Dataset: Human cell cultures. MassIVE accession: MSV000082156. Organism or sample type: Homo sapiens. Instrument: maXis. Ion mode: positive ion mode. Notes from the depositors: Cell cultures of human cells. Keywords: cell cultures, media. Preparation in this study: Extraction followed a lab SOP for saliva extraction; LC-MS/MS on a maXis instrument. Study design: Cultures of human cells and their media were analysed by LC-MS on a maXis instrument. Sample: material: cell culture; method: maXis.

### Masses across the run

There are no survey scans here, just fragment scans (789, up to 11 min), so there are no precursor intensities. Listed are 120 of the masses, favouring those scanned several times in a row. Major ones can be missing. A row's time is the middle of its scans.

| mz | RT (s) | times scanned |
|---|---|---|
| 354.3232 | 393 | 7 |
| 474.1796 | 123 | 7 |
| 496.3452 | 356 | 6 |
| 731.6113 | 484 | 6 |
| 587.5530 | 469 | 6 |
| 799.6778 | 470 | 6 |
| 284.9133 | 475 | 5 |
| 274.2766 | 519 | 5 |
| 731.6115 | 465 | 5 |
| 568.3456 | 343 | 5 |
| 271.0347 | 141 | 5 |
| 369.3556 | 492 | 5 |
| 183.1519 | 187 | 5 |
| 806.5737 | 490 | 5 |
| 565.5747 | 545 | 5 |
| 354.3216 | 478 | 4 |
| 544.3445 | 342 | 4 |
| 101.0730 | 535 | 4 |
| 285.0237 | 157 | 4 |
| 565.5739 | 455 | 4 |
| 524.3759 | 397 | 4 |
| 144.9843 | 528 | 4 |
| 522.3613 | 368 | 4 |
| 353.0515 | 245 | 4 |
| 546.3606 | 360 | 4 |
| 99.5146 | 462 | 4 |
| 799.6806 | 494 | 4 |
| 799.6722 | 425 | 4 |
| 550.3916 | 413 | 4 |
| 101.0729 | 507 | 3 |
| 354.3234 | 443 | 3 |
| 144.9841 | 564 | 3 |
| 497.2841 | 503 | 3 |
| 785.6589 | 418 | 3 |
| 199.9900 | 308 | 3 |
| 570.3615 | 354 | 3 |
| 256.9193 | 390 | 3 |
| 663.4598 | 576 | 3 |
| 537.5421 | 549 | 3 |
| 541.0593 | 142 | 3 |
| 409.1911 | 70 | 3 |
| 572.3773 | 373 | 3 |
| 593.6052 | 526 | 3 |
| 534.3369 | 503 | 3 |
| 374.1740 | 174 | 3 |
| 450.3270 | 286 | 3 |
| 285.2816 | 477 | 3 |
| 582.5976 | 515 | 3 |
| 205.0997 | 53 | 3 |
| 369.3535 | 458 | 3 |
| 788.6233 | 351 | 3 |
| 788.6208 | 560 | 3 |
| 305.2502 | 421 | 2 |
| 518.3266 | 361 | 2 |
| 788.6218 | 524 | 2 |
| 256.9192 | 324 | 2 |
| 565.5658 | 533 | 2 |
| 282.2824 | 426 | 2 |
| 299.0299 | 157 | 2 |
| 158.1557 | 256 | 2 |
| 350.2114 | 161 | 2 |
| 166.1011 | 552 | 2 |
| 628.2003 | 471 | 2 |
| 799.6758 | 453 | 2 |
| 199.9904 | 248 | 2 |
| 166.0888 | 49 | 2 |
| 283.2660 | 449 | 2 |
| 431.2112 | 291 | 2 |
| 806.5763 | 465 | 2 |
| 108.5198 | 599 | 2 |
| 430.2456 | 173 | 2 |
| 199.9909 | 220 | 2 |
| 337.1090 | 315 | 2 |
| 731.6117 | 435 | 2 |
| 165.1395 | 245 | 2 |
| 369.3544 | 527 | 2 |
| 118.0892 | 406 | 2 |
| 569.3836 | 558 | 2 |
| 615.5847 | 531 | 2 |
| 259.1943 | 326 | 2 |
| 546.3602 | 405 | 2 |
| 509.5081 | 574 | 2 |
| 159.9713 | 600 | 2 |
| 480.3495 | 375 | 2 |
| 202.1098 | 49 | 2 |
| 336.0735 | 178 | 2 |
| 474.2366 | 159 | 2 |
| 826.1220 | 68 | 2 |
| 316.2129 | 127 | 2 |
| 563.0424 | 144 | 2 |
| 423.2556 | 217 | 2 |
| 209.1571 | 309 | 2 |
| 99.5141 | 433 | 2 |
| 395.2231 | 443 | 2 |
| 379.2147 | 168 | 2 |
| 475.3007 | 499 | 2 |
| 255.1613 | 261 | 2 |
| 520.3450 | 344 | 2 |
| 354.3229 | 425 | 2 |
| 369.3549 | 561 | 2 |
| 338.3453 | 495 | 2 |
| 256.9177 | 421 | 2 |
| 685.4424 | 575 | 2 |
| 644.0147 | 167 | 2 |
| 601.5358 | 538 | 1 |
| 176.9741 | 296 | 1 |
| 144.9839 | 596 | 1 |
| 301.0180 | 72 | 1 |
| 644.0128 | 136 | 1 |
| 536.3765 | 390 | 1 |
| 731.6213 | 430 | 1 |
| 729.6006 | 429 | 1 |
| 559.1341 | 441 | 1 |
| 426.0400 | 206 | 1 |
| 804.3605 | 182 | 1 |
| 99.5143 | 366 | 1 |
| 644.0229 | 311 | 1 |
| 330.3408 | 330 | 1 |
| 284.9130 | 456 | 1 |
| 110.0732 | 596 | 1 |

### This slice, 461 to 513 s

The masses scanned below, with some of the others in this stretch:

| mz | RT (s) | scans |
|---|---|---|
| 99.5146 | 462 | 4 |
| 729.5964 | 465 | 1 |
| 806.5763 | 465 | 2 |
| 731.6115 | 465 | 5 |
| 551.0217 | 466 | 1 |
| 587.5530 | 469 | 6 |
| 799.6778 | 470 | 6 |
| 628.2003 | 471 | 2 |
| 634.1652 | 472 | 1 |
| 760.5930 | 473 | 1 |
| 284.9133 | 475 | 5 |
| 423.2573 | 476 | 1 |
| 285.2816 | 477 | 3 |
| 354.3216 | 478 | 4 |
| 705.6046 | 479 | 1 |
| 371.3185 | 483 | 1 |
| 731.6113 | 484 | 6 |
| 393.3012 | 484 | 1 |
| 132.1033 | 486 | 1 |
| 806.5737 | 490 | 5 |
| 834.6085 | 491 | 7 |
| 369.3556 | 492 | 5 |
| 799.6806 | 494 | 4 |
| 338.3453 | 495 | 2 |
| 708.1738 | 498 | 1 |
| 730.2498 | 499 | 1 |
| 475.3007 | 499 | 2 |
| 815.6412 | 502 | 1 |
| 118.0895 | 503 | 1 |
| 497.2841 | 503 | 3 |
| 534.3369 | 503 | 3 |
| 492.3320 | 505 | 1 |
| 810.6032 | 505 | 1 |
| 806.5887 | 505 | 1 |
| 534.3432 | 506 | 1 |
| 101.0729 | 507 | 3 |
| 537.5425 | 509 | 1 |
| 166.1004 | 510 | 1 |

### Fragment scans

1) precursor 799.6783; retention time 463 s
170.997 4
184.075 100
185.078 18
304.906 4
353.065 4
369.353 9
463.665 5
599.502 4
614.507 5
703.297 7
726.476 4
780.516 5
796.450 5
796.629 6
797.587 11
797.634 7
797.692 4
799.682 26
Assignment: Lipid: SM 41:2;O2 (C46H91N2O6P, [M+H]+). Only the total of carbons and double bonds is known.
Annotated peaks: 799.682 = precursor | 369.353 = C27H45+

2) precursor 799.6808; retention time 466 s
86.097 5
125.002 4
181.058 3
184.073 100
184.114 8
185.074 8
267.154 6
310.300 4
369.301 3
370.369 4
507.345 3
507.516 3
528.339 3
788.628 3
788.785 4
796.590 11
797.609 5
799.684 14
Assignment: Likely the lipid SM 41:2;O2 (C46H91N2O6P, [M+H]+). Confidence 0.75.
Annotated peaks: 370.369 = C23H48NO2+ | 184.114 = C13H14N+ | 184.073 = C5H15NO4P+ | 86.097 = C5H12N+

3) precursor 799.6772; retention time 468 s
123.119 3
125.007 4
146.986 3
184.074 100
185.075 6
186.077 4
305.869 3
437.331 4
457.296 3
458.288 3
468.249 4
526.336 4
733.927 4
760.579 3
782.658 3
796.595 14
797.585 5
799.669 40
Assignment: Ion formula probably C46H92N2O6P+. Confidence 0.83.
Annotated peaks: 799.669 = precursor | 184.074 = C5H15NO4P+

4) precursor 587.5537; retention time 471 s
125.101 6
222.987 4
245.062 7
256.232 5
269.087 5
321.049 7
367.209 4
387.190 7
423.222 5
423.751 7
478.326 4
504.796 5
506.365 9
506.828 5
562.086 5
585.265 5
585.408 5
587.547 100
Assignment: Composition C36H72N2NaO2+; not identified further. This ion alone may not settle the call.

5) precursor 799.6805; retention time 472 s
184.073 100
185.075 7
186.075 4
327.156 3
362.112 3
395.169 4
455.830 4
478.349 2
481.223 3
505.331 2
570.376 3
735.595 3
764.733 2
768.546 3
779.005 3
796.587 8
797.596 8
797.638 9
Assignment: C46H92N2O6P+; most likely C46H91N2O6P as [M+H]+. No structure assigned. Confidence 0.75.
Annotated peaks: 184.073 = C5H15NO4P+

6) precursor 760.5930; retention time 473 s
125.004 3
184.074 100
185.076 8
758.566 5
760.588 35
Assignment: Level 3: PC 34:1 | C42H82NO8P | [M+H]+. Only the total of carbons and double bonds is known.
Annotated peaks: 760.588 = precursor | 184.074 = C5H15NO4P+

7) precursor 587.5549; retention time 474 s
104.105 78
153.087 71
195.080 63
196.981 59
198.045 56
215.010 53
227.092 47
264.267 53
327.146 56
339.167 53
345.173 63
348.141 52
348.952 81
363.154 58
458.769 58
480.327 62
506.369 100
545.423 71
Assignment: Ion formula probably C36H72N2NaO2+. This ion alone may not settle the call.

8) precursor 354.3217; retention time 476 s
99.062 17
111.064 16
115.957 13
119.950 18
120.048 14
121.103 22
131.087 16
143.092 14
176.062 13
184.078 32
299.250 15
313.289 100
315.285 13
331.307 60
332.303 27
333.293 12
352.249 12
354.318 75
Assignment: No formula scored well. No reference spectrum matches.

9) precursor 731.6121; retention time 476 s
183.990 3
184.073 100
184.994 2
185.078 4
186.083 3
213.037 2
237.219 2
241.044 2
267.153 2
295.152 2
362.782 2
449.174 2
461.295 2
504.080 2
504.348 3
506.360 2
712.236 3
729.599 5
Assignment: [M+H]+ of SM 36:1;O2, C41H83N2O6P (rule-based lipid annotation). Only the total of carbons and double bonds is known.
Annotated peaks: 184.073 = C5H15NO4P+

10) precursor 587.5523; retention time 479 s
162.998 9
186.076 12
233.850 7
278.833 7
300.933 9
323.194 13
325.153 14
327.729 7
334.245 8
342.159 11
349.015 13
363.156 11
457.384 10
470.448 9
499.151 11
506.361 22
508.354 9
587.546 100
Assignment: Composition C36H72N2NaO2+; not identified further. This ion alone may not settle the call.

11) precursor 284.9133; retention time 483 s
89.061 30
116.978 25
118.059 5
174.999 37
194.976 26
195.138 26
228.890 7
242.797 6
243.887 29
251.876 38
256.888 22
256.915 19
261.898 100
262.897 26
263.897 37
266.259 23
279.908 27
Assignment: Mass differences fit CO to 256.915. No formula scored well. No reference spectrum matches.

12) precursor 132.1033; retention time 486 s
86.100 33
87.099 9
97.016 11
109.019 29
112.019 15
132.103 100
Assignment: Composition C6H14NO2+; not identified further.

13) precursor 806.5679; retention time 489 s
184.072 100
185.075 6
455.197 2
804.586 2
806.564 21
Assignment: A weak lead: PC 38:6, C46H80NO8P, [M+H]+. This scan alone may not settle the call. Confidence 0.57.
Annotated peaks: 806.564 = precursor | 184.072 = C5H15NO4P+

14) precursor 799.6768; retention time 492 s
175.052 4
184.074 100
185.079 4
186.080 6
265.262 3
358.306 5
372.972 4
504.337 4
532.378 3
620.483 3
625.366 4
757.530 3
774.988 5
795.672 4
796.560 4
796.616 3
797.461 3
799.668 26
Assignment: [M+H]+ of SM 41:2;O2, C46H91N2O6P (rule-based lipid annotation). Sum composition; the individual chains are not resolved.
Annotated peaks: 799.668 = precursor | 184.074 = C5H15NO4P+

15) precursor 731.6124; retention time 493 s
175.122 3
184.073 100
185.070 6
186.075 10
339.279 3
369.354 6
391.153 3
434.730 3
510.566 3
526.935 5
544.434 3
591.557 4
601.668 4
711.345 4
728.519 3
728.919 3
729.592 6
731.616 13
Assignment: Lipid: SM 36:1;O2 (C41H83N2O6P, [M+H]+). Only the total of carbons and double bonds is known.
Annotated peaks: 731.616 = precursor | 369.354 = C27H45+ | 184.073 = C5H15NO4P+

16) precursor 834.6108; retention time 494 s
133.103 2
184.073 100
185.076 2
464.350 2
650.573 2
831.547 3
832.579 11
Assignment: phosphatidylcholine; PC 40:6; C48H84NO8P; [M+H]+.
Annotated peaks: 184.073 = C5H15NO4P+

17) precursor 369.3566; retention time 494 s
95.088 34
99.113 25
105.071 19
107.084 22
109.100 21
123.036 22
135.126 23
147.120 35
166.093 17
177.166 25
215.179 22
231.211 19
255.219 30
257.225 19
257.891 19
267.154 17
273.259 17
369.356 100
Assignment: Ion formula probably C27H45+. The call may need more than this one scan.

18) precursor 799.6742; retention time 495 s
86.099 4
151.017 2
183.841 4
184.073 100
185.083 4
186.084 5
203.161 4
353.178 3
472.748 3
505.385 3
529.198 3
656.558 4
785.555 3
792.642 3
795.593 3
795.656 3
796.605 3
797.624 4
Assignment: sphingomyelin; SM 41:2;O2; C46H91N2O6P; [M+H]+. Sum composition; the individual chains are not resolved.
Annotated peaks: 184.073 = C5H15NO4P+

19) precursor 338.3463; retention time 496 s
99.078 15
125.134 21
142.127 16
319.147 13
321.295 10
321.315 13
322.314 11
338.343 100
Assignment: A weak lead: FA 22:1 amide, C22H43NO, [M+H]+.

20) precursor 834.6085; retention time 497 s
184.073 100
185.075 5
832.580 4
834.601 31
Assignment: [M+H]+ of PC 40:6, C48H84NO8P (rule-based lipid annotation).
Annotated peaks: 834.601 = precursor | 184.073 = C5H15NO4P+

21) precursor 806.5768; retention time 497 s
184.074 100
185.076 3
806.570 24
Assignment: Fragments are those of a phosphatidylcholine. Mass fits PC 38:6, C46H80NO8P, as [M+H]+.

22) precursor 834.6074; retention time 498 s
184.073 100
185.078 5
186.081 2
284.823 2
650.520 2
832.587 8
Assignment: phosphatidylcholine; PC 40:6; C48H84NO8P; [M+H]+.
Annotated peaks: 184.073 = C5H15NO4P+

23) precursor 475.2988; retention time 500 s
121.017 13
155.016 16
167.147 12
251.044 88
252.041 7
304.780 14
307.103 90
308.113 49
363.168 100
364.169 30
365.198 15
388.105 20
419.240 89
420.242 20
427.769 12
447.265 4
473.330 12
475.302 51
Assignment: Composition C28H44O4P+; not identified further. This scan alone may not settle the call. Much of the strong signal is not assigned to this ion.

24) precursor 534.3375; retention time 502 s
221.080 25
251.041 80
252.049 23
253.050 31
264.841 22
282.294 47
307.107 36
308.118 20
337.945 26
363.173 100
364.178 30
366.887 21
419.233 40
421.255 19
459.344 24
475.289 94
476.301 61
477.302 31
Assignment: Ion formula probably C30H49NO5P+. This scan alone may not settle the call. Confidence 0.88.
Annotated peaks: 421.255 = C24H38O4P+ | 419.233 = C24H36O4P+ | 363.173 = C20H28O4P+ | 307.107 = C16H20O4P+

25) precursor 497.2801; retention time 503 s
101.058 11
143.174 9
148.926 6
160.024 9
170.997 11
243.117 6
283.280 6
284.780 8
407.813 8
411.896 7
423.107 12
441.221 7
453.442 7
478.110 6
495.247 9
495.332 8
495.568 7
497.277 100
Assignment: Ion formula probably C28H43NaO4P+. This ion alone may not settle the call.

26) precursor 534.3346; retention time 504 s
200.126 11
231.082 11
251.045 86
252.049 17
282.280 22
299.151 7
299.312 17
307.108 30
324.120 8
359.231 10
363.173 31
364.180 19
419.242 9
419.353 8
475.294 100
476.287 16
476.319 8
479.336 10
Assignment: Ion formula probably C30H49NO5P+. This scan alone may not settle the call. Confidence 0.58.
Annotated peaks: 479.336 = C28H48O4P+ (C2HNO lost) | 363.173 = C20H28O4P+ | 307.108 = C16H20O4P+ | 282.280 = C18H36NO+ | 251.045 = C12H12O4P+ | 231.082 = C17H11O+

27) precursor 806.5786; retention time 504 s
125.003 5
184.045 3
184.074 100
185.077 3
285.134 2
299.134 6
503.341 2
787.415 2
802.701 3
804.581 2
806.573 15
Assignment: [M+H]+ of PC 38:6, C46H80NO8P (rule-based lipid annotation). Sum composition; the individual chains are not resolved.
Annotated peaks: 806.573 = precursor | 184.074 = C5H15NO4P+

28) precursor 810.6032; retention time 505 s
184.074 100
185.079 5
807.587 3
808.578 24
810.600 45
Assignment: phosphatidylcholine; PC 38:4; C46H84NO8P; [M+H]+.
Annotated peaks: 810.600 = precursor | 184.074 = C5H15NO4P+

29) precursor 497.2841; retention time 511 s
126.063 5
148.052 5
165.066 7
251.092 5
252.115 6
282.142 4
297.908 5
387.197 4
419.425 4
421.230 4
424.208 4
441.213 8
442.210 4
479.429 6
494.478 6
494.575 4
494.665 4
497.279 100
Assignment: Composition C28H43NaO4P+; not identified further. This ion alone may not settle the call.

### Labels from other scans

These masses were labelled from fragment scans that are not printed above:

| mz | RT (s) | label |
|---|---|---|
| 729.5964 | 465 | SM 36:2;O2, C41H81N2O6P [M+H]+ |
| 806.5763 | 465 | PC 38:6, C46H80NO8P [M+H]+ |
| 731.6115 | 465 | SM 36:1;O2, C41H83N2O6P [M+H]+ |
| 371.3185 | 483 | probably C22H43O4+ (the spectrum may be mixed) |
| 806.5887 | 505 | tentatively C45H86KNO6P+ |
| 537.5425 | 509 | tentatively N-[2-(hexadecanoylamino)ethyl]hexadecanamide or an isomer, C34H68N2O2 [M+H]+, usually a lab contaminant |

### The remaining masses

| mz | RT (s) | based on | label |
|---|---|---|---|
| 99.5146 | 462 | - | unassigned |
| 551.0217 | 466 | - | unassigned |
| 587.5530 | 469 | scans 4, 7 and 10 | probably C36H72N2NaO2+ |
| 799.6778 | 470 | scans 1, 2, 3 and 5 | SM 41:2;O2, C46H91N2O6P [M+H]+ |
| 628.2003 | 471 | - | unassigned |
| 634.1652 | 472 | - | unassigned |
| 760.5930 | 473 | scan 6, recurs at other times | PC 34:1, C42H82NO8P [M+H]+ (perhaps background, or a peak's tail) |
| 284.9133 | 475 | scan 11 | unassigned |
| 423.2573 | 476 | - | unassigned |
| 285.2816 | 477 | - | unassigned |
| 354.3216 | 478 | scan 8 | unassigned |
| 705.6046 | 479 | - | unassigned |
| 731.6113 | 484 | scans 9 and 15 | SM 36:1;O2, C41H83N2O6P [M+H]+ |
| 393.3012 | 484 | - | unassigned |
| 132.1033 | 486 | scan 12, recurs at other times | probably C6H14NO2+ (perhaps background, or a peak's tail) |
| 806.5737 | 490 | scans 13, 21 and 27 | PC 38:6, C46H80NO8P [M+H]+ |
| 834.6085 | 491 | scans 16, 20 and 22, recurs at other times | PC 40:6, C48H84NO8P [M+H]+ (perhaps background, or a peak's tail) |
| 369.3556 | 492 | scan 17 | tentatively C27H45+ |
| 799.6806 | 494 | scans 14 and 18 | SM 41:2;O2, C46H91N2O6P [M+H]+ |
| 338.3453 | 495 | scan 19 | tentatively FA 22:1 amide, C22H43NO [M+H]+, usually a lab contaminant |
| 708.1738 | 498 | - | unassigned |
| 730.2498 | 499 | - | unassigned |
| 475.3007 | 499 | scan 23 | probably C28H44O4P+ (the spectrum may be mixed) |
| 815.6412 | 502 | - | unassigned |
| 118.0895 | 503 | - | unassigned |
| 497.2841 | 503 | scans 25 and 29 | tentatively C28H43NaO4P+ |
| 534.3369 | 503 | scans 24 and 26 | tentatively C30H49NO5P+ |
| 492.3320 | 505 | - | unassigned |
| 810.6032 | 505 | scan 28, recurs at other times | PC 38:4, C46H84NO8P [M+H]+ (perhaps background, or a peak's tail) |
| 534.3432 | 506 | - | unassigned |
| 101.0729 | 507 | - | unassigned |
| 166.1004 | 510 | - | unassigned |